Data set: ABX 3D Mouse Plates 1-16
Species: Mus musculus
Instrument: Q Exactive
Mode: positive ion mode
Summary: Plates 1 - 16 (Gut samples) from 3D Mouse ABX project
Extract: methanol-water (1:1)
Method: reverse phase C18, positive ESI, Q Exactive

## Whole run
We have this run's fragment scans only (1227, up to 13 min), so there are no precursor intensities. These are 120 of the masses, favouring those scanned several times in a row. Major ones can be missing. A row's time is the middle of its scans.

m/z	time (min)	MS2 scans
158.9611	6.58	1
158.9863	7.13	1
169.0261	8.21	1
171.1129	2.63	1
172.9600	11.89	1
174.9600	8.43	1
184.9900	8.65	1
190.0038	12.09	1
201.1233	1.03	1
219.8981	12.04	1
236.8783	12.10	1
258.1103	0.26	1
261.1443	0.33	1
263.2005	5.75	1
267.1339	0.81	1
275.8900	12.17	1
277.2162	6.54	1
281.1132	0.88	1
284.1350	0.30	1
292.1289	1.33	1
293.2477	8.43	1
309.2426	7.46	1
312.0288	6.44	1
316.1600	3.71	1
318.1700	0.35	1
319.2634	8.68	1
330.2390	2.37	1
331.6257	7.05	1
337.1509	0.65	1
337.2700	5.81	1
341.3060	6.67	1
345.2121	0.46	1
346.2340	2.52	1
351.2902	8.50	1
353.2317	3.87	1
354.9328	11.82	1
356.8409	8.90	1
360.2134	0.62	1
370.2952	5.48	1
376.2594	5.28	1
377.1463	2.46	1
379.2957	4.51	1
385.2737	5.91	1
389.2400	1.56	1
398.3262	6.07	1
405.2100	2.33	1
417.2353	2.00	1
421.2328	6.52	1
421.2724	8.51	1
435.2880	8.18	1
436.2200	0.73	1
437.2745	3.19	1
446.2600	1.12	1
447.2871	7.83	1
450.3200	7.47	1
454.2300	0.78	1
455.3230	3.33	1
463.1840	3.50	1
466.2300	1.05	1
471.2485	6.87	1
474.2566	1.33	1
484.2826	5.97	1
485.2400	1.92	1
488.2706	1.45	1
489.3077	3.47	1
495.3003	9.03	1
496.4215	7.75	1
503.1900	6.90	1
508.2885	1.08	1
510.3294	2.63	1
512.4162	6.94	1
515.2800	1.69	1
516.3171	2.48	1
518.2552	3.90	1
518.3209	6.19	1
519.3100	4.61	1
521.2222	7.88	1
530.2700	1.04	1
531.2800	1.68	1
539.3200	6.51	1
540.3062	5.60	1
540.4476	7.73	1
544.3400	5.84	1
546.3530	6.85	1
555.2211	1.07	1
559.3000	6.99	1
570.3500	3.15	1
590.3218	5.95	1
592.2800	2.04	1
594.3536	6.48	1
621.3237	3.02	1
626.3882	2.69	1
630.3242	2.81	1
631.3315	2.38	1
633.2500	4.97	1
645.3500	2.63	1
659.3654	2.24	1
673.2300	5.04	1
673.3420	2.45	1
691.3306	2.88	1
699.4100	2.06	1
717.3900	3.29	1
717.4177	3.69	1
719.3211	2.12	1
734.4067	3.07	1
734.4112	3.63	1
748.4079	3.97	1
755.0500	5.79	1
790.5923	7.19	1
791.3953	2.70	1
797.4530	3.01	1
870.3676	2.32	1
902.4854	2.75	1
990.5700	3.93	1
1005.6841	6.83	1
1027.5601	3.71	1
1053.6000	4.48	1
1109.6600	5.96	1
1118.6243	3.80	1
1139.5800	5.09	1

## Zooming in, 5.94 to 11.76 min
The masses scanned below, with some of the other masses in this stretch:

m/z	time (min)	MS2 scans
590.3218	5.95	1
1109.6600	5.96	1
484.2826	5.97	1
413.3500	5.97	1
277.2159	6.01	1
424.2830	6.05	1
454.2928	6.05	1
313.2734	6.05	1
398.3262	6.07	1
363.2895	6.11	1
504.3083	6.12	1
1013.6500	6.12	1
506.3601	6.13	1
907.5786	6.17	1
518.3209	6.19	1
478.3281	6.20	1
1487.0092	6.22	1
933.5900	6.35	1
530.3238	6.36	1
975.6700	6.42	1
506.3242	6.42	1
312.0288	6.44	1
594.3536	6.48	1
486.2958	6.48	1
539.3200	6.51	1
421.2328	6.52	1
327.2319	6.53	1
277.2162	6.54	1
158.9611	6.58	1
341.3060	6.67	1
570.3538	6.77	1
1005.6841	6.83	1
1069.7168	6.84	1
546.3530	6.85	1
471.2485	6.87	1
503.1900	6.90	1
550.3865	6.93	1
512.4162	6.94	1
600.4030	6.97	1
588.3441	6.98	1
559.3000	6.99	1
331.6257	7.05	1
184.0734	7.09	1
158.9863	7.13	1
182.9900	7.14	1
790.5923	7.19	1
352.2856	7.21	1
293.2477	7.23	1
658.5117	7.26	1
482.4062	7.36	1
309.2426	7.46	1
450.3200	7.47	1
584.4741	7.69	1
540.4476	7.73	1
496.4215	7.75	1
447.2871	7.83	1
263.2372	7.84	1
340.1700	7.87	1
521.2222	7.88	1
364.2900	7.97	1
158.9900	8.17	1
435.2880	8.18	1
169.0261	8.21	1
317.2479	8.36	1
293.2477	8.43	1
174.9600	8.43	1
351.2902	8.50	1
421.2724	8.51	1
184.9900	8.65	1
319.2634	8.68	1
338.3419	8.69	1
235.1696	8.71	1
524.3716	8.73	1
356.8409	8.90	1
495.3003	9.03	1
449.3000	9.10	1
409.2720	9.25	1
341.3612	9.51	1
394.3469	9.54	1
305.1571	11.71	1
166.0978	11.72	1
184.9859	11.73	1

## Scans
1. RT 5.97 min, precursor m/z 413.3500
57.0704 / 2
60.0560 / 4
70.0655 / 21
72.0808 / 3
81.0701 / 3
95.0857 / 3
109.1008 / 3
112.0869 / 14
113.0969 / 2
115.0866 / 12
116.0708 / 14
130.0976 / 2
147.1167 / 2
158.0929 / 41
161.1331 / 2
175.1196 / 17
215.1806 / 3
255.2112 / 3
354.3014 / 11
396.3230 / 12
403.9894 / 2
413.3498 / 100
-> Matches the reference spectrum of C16:0 N-Acyl Arginine. Formula C22H44N4O3, ion [M+H]+, structure CCCCCCCCCCCCCCCC(=O)NC(CCCNC(=N)N)C(=O)O. Chain isomers are possible.
Peaks: 57.0704: C4H9+ | 70.0655: C4H8N+ | 72.0808: C4H10N+ | 81.0701: C6H9+ | 95.0857: C7H11+ | 109.1008: C8H13+ | 112.0869: C5H10N3+ | 115.0866: C5H11N2O+ | 116.0708: C5H10NO2+ | 130.0976: C5H12N3O+ | 158.0929: C6H12N3O2+ | 175.1196: C6H15N4O2+ | 354.3014: C21H40NO3+ (CH5N3 lost) | 396.3230: C22H42N3O3+ (NH3 lost) | 413.3498: C22H45N4O3+ precursor

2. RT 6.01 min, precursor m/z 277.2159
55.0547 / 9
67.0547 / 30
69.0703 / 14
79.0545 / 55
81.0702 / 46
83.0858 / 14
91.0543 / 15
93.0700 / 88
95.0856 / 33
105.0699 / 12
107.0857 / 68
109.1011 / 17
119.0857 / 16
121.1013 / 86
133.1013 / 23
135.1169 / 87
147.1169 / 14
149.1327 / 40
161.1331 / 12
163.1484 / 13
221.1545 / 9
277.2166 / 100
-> Ion formula C18H29O2+; adduct and structure open. (p = 1.00). Likely class: Fatty Acyls.
Peaks: 55.0547: C4H7+ | 67.0547: C5H7+ | 69.0703: C5H9+ | 79.0545: C6H7+ (C12H22O2 lost) | 81.0702: C6H9+ (C12H20O2 lost) | 83.0858: C6H11+ (C12H18O2 lost) | 91.0543: C7H7+ (C11H22O2 lost) | 93.0700: C7H9+ (C11H20O2 lost) | 95.0856: C7H11+ (C11H18O2 lost) | 105.0699: C8H9+ (C10H20O2 lost) | 107.0857: C8H11+ (C10H18O2 lost) | 109.1011: C8H13+ (C10H16O2 lost) | 119.0857: C9H11+ (C9H18O2 lost) | 121.1013: C9H13+ (C9H16O2 lost) | 133.1013: C10H13+ (C8H16O2 lost) | 135.1169: C10H15+ (C8H14O2 lost) | 147.1169: C11H15+ (C7H14O2 lost) | 149.1327: C11H17+ (C7H12O2 lost) | 161.1331: C12H17+ (C6H12O2 lost) | 163.1484: C12H19+ (C6H10O2 lost) | 221.1545: C14H21O2+ (C4H8 lost) | 277.2166: C18H29O2+ precursor

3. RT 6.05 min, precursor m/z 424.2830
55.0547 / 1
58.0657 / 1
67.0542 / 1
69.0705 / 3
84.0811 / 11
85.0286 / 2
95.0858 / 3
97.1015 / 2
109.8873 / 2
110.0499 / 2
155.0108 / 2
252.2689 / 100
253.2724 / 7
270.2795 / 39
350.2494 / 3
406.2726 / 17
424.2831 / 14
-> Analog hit: LPE O-16:1 | [M+H]+ | delta -14.0157 | -CH2. (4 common, 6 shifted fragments) Likely C20H42NO6P, observed as [M+H]+. Most simply one CH2 fewer (demethylated form or lower homolog), position undetermined.
Peaks: 67.0542: C5H7+ | 69.0705: C5H9+ | 84.0811: C5H10N+ | 95.0858: C7H11+ | 97.1015: C7H13+ | 155.0108: C3H8O5P+ | 252.2689: C17H34N+ (C3H9O6P lost) | 270.2795: C17H36NO+ (C3H7O5P lost) | 406.2726: C20H41NO5P+ (H2O lost) | 424.2831: C20H43NO6P+ precursor

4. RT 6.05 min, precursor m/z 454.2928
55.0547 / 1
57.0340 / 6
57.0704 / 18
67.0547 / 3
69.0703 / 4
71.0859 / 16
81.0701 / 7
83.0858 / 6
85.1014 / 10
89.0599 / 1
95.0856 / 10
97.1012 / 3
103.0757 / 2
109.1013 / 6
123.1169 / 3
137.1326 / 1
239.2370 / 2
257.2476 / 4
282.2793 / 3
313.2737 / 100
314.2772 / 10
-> Lipid: LPE 16:0 (C21H44NO7P, [M+H]+).
Peaks: 57.0340: C3H5O+ | 57.0704: C4H9+ | 69.0703: C5H9+ | 71.0859: C5H11+ | 81.0701: C6H9+ | 83.0858: C6H11+ | 85.1014: C6H13+ | 95.0856: C7H11+ | 109.1013: C8H13+ | 257.2476: C16H33O2+ (C5H12NO5P lost) | 313.2737: C19H37O3+ (C2H8NO4P lost)

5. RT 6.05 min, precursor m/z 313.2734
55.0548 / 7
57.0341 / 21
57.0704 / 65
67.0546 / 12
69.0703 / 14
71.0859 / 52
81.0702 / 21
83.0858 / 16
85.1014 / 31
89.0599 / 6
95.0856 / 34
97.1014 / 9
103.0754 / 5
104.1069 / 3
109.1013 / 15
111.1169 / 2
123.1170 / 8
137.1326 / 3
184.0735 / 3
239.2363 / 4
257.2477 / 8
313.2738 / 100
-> Ion formula C19H37O3+; adduct and structure open. May be an in-source fragment. (p = 1.00).
Peaks: 55.0548: C4H7+ | 57.0341: C3H5O+ | 57.0704: C4H9+ | 67.0546: C5H7+ | 69.0703: C5H9+ | 71.0859: C5H11+ | 81.0702: C6H9+ | 83.0858: C6H11+ | 85.1014: C6H13+ | 95.0856: C7H11+ | 97.1014: C7H13+ | 103.0754: C5H11O2+ | 109.1013: C8H13+ | 123.1170: C9H15+ (C10H22O3 lost) | 137.1326: C10H17+ (C9H20O3 lost) | 239.2363: C16H31O+ (C3H6O2 lost) | 257.2477: C16H33O2+ (C3H4O lost) | 313.2738: C19H37O3+ precursor

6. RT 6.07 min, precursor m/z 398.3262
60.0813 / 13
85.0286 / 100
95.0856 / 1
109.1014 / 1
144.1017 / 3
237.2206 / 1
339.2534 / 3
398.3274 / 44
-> acylcarnitine; CAR 16:1; C23H43NO4; [M+H]+.
Peaks: 60.0813: C3H10N+ | 85.0286: C4H5O2+ | 398.3274: C23H44NO4+ precursor

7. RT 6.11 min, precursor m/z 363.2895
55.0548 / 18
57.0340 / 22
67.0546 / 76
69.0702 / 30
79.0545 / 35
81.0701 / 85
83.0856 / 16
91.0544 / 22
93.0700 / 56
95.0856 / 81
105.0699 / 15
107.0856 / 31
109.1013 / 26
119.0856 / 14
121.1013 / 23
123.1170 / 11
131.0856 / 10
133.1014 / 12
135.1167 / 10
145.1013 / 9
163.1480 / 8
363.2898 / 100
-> Ion formula C23H39O3+; adduct and structure open. (p = 1.00).
Peaks: 55.0548: C4H7+ | 57.0340: C3H5O+ | 67.0546: C5H7+ | 69.0702: C5H9+ | 79.0545: C6H7+ | 81.0701: C6H9+ | 83.0856: C6H11+ | 91.0544: C7H7+ | 93.0700: C7H9+ | 95.0856: C7H11+ | 105.0699: C8H9+ | 107.0856: C8H11+ | 109.1013: C8H13+ | 119.0856: C9H11+ | 121.1013: C9H13+ | 123.1170: C9H15+ | 131.0856: C10H11+ | 133.1014: C10H13+ | 135.1167: C10H15+ | 145.1013: C11H13+ | 163.1480: C12H19+ | 363.2898: C23H39O3+ precursor

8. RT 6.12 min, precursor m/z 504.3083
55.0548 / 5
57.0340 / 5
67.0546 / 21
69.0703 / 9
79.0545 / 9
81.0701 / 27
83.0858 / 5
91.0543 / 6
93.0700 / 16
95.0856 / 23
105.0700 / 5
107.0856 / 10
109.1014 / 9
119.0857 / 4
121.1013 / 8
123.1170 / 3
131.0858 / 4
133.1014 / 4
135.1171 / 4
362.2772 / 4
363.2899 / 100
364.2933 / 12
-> Level 3: LPE 20:3 | C25H46NO7P | [M+H]+. Double-bond position and branching are not determined.
Peaks: 55.0548: C4H7+ | 57.0340: C3H5O+ | 67.0546: C5H7+ | 69.0703: C5H9+ | 79.0545: C6H7+ | 81.0701: C6H9+ | 83.0858: C6H11+ | 91.0543: C7H7+ | 93.0700: C7H9+ | 95.0856: C7H11+ | 105.0700: C8H9+ | 107.0856: C8H11+ | 109.1014: C8H13+ | 119.0857: C9H11+ | 121.1013: C9H13+ | 131.0858: C10H11+ | 133.1014: C10H13+ | 135.1171: C10H15+ | 363.2899: C23H39O3+ (C2H8NO4P lost)

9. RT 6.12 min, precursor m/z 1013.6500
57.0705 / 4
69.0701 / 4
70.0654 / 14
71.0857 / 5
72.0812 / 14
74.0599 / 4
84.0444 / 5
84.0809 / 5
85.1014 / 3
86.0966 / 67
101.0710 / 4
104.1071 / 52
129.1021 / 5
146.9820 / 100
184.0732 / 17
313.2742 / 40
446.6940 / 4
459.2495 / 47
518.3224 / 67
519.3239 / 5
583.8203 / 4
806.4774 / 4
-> Ion formula C48H100N2NaO14P2+; adduct and structure open. (p = 0.99). Likely class: Glycerophospholipids.
Peaks: 57.0705: C4H9+ | 70.0654: C4H8N+ | 71.0857: C5H11+ | 72.0812: C4H10N+ | 84.0444: C4H6NO+ | 84.0809: C5H10N+ | 86.0966: C5H12N+ | 104.1071: C5H14NO+ | 146.9820: C2H5NaO4P+ | 518.3224: C24H50NNaO7P+

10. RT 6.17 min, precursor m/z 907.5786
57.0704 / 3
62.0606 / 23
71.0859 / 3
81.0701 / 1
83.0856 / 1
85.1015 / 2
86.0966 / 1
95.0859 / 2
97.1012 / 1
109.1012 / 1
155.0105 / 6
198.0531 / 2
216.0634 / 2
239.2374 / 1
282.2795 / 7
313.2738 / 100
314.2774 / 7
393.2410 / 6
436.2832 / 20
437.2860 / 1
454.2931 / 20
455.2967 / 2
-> Ion formula C42H89N2O14P2+; adduct and structure open. (p = 0.99). Likely class: Glycerophospholipids.
Peaks: 62.0606: C2H8NO+ | 155.0105: C3H8O5P+ | 282.2795: C18H36NO+ | 313.2738: C19H37O3+ | 393.2410: C19H38O6P+ | 436.2832: C21H43NO6P+ | 454.2931: C21H45NO7P+

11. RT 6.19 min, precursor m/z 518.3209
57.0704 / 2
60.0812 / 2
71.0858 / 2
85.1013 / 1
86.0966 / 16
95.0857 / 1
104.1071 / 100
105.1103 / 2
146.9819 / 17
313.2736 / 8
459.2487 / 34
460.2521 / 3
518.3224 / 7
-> Lipid LPC 16:0 (C24H50NO7P, [M+Na]+), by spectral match. The spectrum gives chain length, not branching or attachment site.
Peaks: 57.0704: C4H9+ | 60.0812: C3H10N+ | 71.0858: C5H11+ | 86.0966: C5H12N+ | 95.0857: C7H11+ | 104.1071: C5H14NO+ | 146.9819: C2H5NaO4P+ | 313.2736: C19H37O3+ | 459.2487: C21H41NaO7P+ (C3H9N lost) | 518.3224: C24H50NNaO7P+ precursor

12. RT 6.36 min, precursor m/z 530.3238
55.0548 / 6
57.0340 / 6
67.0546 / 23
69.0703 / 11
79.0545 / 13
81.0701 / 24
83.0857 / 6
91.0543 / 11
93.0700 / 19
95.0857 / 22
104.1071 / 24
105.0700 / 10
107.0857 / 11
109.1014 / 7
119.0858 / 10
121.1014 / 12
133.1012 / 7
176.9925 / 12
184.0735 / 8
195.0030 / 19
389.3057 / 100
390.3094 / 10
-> Ion formula C27H49NO7P+; adduct and structure open. (p = 1.00). Likely class: Glycerophospholipids.
Peaks: 55.0548: C4H7+ | 57.0340: C3H5O+ | 67.0546: C5H7+ | 69.0703: C5H9+ | 79.0545: C6H7+ | 81.0701: C6H9+ | 83.0857: C6H11+ | 91.0543: C7H7+ | 93.0700: C7H9+ | 95.0857: C7H11+ | 104.1071: C5H14NO+ | 105.0700: C8H9+ | 107.0857: C8H11+ | 109.1014: C8H13+ | 119.0858: C9H11+ | 121.1014: C9H13+ | 133.1012: C10H13+ | 184.0735: C5H15NO4P+ | 389.3057: C25H41O3+ (C2H8NO4P lost)

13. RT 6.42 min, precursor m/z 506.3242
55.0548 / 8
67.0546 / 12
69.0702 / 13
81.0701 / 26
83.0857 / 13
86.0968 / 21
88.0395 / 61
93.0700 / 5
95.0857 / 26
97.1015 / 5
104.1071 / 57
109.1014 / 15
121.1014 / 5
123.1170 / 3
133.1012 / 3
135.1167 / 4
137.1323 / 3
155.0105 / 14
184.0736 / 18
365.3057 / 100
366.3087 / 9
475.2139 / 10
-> Ion formula C25H49NO7P+; adduct and structure open. (p = 0.99).
Peaks: 55.0548: C4H7+ | 67.0546: C5H7+ | 69.0702: C5H9+ | 81.0701: C6H9+ | 83.0857: C6H11+ | 86.0968: C5H12N+ | 88.0395: C3H6NO2+ | 93.0700: C7H9+ | 95.0857: C7H11+ | 97.1015: C7H13+ | 104.1071: C5H14NO+ | 109.1014: C8H13+ | 121.1014: C9H13+ | 155.0105: C3H8O5P+ | 184.0736: C5H15NO4P+ | 365.3057: C23H41O3+ (C2H8NO4P lost)

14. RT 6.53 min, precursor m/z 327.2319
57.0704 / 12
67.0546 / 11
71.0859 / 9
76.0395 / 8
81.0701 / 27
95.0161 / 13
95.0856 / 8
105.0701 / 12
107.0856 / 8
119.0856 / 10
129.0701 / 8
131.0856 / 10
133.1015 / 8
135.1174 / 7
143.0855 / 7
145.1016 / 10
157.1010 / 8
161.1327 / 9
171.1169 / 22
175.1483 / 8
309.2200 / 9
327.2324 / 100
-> Ion formula C22H31O2+; adduct and structure open. (p = 0.97).
Peaks: 57.0704: C4H9+ | 67.0546: C5H7+ | 71.0859: C5H11+ | 81.0701: C6H9+ | 95.0856: C7H11+ | 105.0701: C8H9+ | 107.0856: C8H11+ | 119.0856: C9H11+ | 129.0701: C10H9+ (C12H22O2 lost) | 131.0856: C10H11+ (C12H20O2 lost) | 133.1015: C10H13+ (C12H18O2 lost) | 135.1174: C10H15+ (C12H16O2 lost) | 143.0855: C11H11+ (C11H20O2 lost) | 145.1016: C11H13+ (C11H18O2 lost) | 157.1010: C12H13+ (C10H18O2 lost) | 161.1327: C12H17+ (C10H14O2 lost) | 171.1169: C13H15+ (C9H16O2 lost) | 175.1483: C13H19+ (C9H12O2 lost) | 327.2324: C22H31O2+ precursor

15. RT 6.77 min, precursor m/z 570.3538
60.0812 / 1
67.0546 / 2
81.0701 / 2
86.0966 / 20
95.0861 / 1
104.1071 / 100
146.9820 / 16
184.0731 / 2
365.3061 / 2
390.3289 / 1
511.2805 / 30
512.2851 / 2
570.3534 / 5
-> Tentatively the lipid LPC 20:2 (C28H54NO7P, [M+Na]+). (p = 0.54).
Peaks: 86.0966: C5H12N+ | 104.1071: C5H14NO+ | 146.9820: C2H5NaO4P+ | 511.2805: C25H45NaO7P+ (C3H9N lost) | 570.3534: C28H54NNaO7P+ precursor

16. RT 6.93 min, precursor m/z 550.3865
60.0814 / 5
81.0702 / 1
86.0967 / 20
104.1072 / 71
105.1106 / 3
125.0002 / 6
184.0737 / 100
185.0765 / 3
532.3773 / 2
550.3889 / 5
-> Fragments are those of a lysophosphatidylcholine. Mass fits LPC 20:1, C28H56NO7P, as [M+H]+. Double-bond position and branching are not determined.
Peaks: 60.0814: C3H10N+ | 86.0967: C5H12N+ | 104.1072: C5H14NO+ | 125.0002: C2H6O4P+ | 184.0737: C5H15NO4P+ | 550.3889: C28H57NO7P+ precursor

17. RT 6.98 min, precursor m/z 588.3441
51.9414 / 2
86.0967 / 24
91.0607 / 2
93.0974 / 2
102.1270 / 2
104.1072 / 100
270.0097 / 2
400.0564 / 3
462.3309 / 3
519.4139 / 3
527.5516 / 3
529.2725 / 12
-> Elutes with scan 16, and the two masses fit one molecule, C28H56NO7P, as [M+H]+ there and [M+K]+ here. Going by this scan only: Losses from the precursor: C3H9N to 529.2725. Fragments with one fitting formula: 104.1072 C5H14NO+, 86.0967 C5H12N+. Commonly read as 104.1072 (choline), 86.0967 (leucine or isoleucine immonium), though other structures fit. Candidate ion formulas, none certain: C33H51NO6P+, score 0.23.

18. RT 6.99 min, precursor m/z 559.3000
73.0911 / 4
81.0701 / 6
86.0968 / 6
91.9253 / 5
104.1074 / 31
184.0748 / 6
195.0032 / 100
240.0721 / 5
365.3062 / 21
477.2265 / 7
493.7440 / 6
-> Fragments with one fitting formula: 104.1074 C5H14NO+, 86.0968 C5H12N+, 81.0701 C6H9+. Commonly read as 104.1074 (choline), though other structures fit.

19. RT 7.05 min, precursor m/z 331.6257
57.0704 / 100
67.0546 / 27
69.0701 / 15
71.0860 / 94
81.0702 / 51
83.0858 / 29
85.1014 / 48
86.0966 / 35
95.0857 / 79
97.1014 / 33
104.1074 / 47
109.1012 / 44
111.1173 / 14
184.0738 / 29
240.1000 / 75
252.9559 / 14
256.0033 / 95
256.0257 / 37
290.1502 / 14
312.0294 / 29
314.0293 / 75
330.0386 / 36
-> Fragments with one fitting formula: 111.1173 C8H15+, 109.1012 C8H13+, 104.1074 C5H14NO+, 97.1014 C7H13+, 95.0857 C7H11+, 86.0966 C5H12N+, 85.1014 C6H13+, 83.0858 C6H11+, 81.0702 C6H9+, 71.0860 C5H11+, 69.0701 C5H9+, 67.0546 C5H7+, 57.0704 C4H9+. Commonly read as 104.1074 (choline), though other structures fit.

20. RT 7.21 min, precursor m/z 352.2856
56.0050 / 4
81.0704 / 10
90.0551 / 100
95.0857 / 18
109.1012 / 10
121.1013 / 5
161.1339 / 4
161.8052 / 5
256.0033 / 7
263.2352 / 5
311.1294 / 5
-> Tentative: FA 18:2 amide of alanine (C21H37NO3, [M+H]+). The chain is known only by its carbons and double bonds.
Peaks: 81.0704: C6H9+ | 90.0551: C3H8NO2+ | 95.0857: C7H11+ | 109.1012: C8H13+ | 121.1013: C9H13+

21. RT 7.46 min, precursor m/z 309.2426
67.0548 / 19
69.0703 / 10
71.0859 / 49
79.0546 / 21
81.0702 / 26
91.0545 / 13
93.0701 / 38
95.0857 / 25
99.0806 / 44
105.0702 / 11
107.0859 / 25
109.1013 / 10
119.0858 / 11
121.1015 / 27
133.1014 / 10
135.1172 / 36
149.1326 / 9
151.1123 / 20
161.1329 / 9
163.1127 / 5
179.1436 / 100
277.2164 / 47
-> Ion formula C19H33O3+; adduct and structure open. (p = 1.00). Likely class: Fatty Acyls.
Peaks: 67.0548: C5H7+ | 69.0703: C5H9+ | 71.0859: C5H11+ | 79.0546: C6H7+ | 81.0702: C6H9+ | 91.0545: C7H7+ | 93.0701: C7H9+ | 95.0857: C7H11+ | 99.0806: C6H11O+ | 105.0702: C8H9+ | 107.0859: C8H11+ | 109.1013: C8H13+ | 119.0858: C9H11+ (C10H22O3 lost) | 121.1015: C9H13+ (C10H20O3 lost) | 133.1014: C10H13+ (C9H20O3 lost) | 135.1172: C10H15+ (C9H18O3 lost) | 149.1326: C11H17+ (C8H16O3 lost) | 151.1123: C10H15O+ (C9H18O2 lost) | 161.1329: C12H17+ (C7H16O3 lost) | 163.1127: C11H15O+ (C8H18O2 lost) | 179.1436: C12H19O+ (C7H14O2 lost) | 277.2164: C18H29O2+ (CH4O lost)

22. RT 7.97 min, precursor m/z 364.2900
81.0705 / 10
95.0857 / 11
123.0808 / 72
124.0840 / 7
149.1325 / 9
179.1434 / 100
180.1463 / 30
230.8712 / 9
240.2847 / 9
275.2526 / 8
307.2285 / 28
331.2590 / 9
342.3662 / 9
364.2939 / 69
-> Fragments with one fitting formula: 149.1325 C11H17+, 123.0808 C8H11O+, 95.0857 C7H11+, 81.0705 C6H9+.

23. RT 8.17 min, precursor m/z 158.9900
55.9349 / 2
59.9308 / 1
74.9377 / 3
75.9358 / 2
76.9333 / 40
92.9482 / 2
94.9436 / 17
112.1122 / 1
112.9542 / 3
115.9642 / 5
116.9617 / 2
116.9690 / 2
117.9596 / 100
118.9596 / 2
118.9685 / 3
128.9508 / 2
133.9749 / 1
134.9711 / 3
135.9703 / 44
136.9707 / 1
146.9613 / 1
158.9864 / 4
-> Likely inorganic or metal-containing ion. (p = 0.80)

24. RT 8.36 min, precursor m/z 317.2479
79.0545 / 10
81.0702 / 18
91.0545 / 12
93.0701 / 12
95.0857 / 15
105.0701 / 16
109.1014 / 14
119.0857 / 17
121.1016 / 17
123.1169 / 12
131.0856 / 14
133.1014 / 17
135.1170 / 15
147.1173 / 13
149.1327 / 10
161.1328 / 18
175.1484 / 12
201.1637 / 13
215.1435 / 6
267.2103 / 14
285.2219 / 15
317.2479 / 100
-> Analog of FA 20:5 ethyl ester; mass difference -14.0157, -CH2. 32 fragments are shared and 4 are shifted. Likely C21H32O2, observed as [M+H]+. Reads as one CH2 fewer (demethylated form or lower homolog). The formula is firmer than the structure.
Peaks: 79.0545: C6H7+ | 81.0702: C6H9+ | 91.0545: C7H7+ | 93.0701: C7H9+ | 95.0857: C7H11+ | 105.0701: C8H9+ | 109.1014: C8H13+ | 119.0857: C9H11+ (C12H22O2 lost) | 121.1016: C9H13+ (C12H20O2 lost) | 123.1169: C9H15+ (C12H18O2 lost) | 131.0856: C10H11+ (C11H22O2 lost) | 133.1014: C10H13+ (C11H20O2 lost) | 135.1170: C10H15+ (C11H18O2 lost) | 147.1173: C11H15+ (C10H18O2 lost) | 149.1327: C11H17+ (C10H16O2 lost) | 161.1328: C12H17+ (C9H16O2 lost) | 175.1484: C13H19+ (C8H14O2 lost) | 201.1637: C15H21+ (C6H12O2 lost) | 215.1435: C15H19O+ (C6H14O lost) | 267.2103: C20H27+ | 285.2219: C20H29O+ (CH4O lost) | 317.2479: C21H33O2+ precursor

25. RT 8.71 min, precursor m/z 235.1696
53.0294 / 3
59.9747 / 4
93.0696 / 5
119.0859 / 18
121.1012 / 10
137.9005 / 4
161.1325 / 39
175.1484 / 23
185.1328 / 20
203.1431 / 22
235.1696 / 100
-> Ion formula C15H23O2+; adduct and structure open. (p = 1.00).
Peaks: 93.0696: C7H9+ (C8H14O2 lost) | 119.0859: C9H11+ (C6H12O2 lost) | 121.1012: C9H13+ (C6H10O2 lost) | 161.1325: C12H17+ (C3H6O2 lost) | 175.1484: C13H19+ (C2H4O2 lost) | 185.1328: C14H17+ | 203.1431: C14H19O+ (CH4O lost) | 235.1696: C15H23O2+ precursor

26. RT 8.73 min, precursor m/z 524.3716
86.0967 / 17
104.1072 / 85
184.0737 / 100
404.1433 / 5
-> Ion formula C26H55NO7P+; adduct and structure open. (p = 1.00). Likely class: Glycerophospholipids.
Peaks: 86.0967: C5H12N+ | 104.1072: C5H14NO+ | 184.0737: C5H15NO4P+

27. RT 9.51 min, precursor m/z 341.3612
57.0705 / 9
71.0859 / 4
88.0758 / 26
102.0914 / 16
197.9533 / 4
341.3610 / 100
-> Fragments with one fitting formula: 102.0914 C5H12NO+, 88.0758 C4H10NO+, 71.0859 C5H11+, 57.0705 C4H9+.

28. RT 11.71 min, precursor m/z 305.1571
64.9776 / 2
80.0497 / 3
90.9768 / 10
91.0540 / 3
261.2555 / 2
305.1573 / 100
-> Fragments with one fitting formula: 91.0540 C7H7+, 80.0497 C5H6N+. Commonly read as 91.0540 (benzyl or tropylium), though other structures fit.

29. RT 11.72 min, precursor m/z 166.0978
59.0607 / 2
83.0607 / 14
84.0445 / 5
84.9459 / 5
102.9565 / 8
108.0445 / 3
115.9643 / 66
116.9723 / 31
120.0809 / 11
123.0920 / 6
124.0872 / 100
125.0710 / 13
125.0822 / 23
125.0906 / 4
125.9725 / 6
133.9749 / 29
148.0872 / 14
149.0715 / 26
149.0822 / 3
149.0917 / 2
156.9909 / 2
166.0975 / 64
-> Ion C8H12N3O+, likely [M+H]+ of C8H11N3O; structure open. A better scan would help confirm this. (p = 0.91).
Peaks: 83.0607: C4H7N2+ (C4H5NO lost) | 84.0445: C4H6NO+ (C4H6N2 lost) | 123.0920: C7H11N2+ (HNCO lost) | 124.0872: C6H10N3+ (C2H2O lost) | 125.0710: C6H9N2O+ (C2H3N lost) | 148.0872: C8H10N3+ (H2O lost) | 149.0715: C8H9N2O+ (NH3 lost) | 166.0975: C8H12N3O+ precursor

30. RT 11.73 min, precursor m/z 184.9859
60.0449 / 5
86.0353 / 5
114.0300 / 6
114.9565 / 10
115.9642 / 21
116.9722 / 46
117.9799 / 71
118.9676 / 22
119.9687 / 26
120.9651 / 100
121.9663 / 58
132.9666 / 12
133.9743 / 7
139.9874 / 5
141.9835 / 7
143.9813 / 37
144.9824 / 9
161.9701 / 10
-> Likely inorganic or metal-containing ion. (p = 0.80)

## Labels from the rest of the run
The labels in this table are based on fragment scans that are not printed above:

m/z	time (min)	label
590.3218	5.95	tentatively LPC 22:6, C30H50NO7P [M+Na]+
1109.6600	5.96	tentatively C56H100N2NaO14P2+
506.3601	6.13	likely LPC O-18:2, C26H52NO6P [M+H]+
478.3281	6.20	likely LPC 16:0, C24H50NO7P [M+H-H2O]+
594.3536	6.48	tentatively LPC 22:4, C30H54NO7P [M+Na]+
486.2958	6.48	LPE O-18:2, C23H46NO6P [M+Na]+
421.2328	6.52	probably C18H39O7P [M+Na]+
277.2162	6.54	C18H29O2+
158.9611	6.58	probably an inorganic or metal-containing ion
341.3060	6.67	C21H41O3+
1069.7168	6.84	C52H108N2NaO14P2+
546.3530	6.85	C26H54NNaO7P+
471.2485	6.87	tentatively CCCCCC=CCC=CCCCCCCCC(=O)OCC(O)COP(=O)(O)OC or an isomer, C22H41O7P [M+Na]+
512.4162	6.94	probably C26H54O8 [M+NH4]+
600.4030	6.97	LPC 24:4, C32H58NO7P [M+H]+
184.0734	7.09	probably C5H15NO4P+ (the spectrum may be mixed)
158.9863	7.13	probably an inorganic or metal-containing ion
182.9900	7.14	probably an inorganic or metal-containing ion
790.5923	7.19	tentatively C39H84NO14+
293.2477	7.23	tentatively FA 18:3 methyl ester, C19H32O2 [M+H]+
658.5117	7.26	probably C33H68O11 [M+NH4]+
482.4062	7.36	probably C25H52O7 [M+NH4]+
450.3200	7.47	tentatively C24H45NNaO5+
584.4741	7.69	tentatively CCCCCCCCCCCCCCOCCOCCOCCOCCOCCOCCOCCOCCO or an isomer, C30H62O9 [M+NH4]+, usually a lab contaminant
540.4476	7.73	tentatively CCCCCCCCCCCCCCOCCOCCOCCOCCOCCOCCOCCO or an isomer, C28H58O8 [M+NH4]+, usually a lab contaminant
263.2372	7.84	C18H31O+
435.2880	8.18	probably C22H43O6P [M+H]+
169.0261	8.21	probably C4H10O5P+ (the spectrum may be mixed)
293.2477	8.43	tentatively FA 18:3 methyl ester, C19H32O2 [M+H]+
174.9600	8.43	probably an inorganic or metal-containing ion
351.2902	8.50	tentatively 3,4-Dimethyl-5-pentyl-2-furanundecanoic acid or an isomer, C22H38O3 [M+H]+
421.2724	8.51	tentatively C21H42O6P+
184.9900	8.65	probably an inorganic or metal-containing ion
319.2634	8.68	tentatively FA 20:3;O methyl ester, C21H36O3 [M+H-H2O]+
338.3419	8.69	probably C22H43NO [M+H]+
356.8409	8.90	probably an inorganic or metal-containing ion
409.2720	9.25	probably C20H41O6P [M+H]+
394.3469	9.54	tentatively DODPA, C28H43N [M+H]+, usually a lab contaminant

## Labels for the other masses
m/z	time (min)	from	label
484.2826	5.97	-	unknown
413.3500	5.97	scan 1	putatively C16:0 N-Acyl Arginine or an isomer, C22H44N4O3 [M+H]+
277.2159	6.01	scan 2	C18H29O2+
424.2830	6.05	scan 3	probably C20H42NO6P [M+H]+
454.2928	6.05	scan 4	LPE 16:0, C21H44NO7P [M+H]+
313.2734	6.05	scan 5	C19H37O3+
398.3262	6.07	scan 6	CAR 16:1, C23H43NO4 [M+H]+
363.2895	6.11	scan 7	C23H39O3+
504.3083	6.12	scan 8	LPE 20:3, C25H46NO7P [M+H]+
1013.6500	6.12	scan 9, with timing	probably [2M+Na]+ of the molecule that gives 518.3209 (putatively LPC 16:0)
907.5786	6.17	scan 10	C42H89N2O14P2+
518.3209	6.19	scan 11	putatively LPC 16:0, C24H50NO7P [M+Na]+
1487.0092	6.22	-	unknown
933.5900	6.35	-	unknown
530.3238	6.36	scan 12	C27H49NO7P+
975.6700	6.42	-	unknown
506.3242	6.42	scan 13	C25H49NO7P+
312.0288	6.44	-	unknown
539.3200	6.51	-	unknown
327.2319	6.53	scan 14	C22H31O2+
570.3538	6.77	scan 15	tentatively LPC 20:2, C28H54NO7P [M+Na]+
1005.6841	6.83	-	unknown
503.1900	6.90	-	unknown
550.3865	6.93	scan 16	LPC 20:1, C28H56NO7P [M+H]+
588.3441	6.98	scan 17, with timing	probably [M+K]+ of the molecule that gives 550.3865 (LPC 20:1)
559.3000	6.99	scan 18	unknown
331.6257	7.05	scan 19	unknown
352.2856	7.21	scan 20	tentatively FA 18:2 amide of alanine or an isomer, C21H37NO3 [M+H]+
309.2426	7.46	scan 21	C19H33O3+
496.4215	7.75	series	likely an ethoxylated polymer, in a series 44.026 Da apart in neutral mass
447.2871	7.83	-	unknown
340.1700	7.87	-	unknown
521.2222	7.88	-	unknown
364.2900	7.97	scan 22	unknown
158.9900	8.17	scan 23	probably an inorganic or metal-containing ion
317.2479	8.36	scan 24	probably C21H32O2 [M+H]+
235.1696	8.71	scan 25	C15H23O2+
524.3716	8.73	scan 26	C26H55NO7P+
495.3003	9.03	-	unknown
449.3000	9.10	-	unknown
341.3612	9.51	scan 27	unknown
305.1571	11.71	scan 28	unknown
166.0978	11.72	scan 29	probably C8H11N3O [M+H]+
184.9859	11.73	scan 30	probably an inorganic or metal-containing ion

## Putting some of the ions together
- At 6.19 min, 2 masses probably come from one molecule, putatively LPC 16:0 (C24H50NO7P): 518.3209 [M+Na]+ and 1013.6500 [2M+Na]+.
- At 6.93 min, 2 masses probably come from one molecule, LPC 20:1 (C28H56NO7P): 550.3865 [M+H]+ and 588.3441 [M+K]+.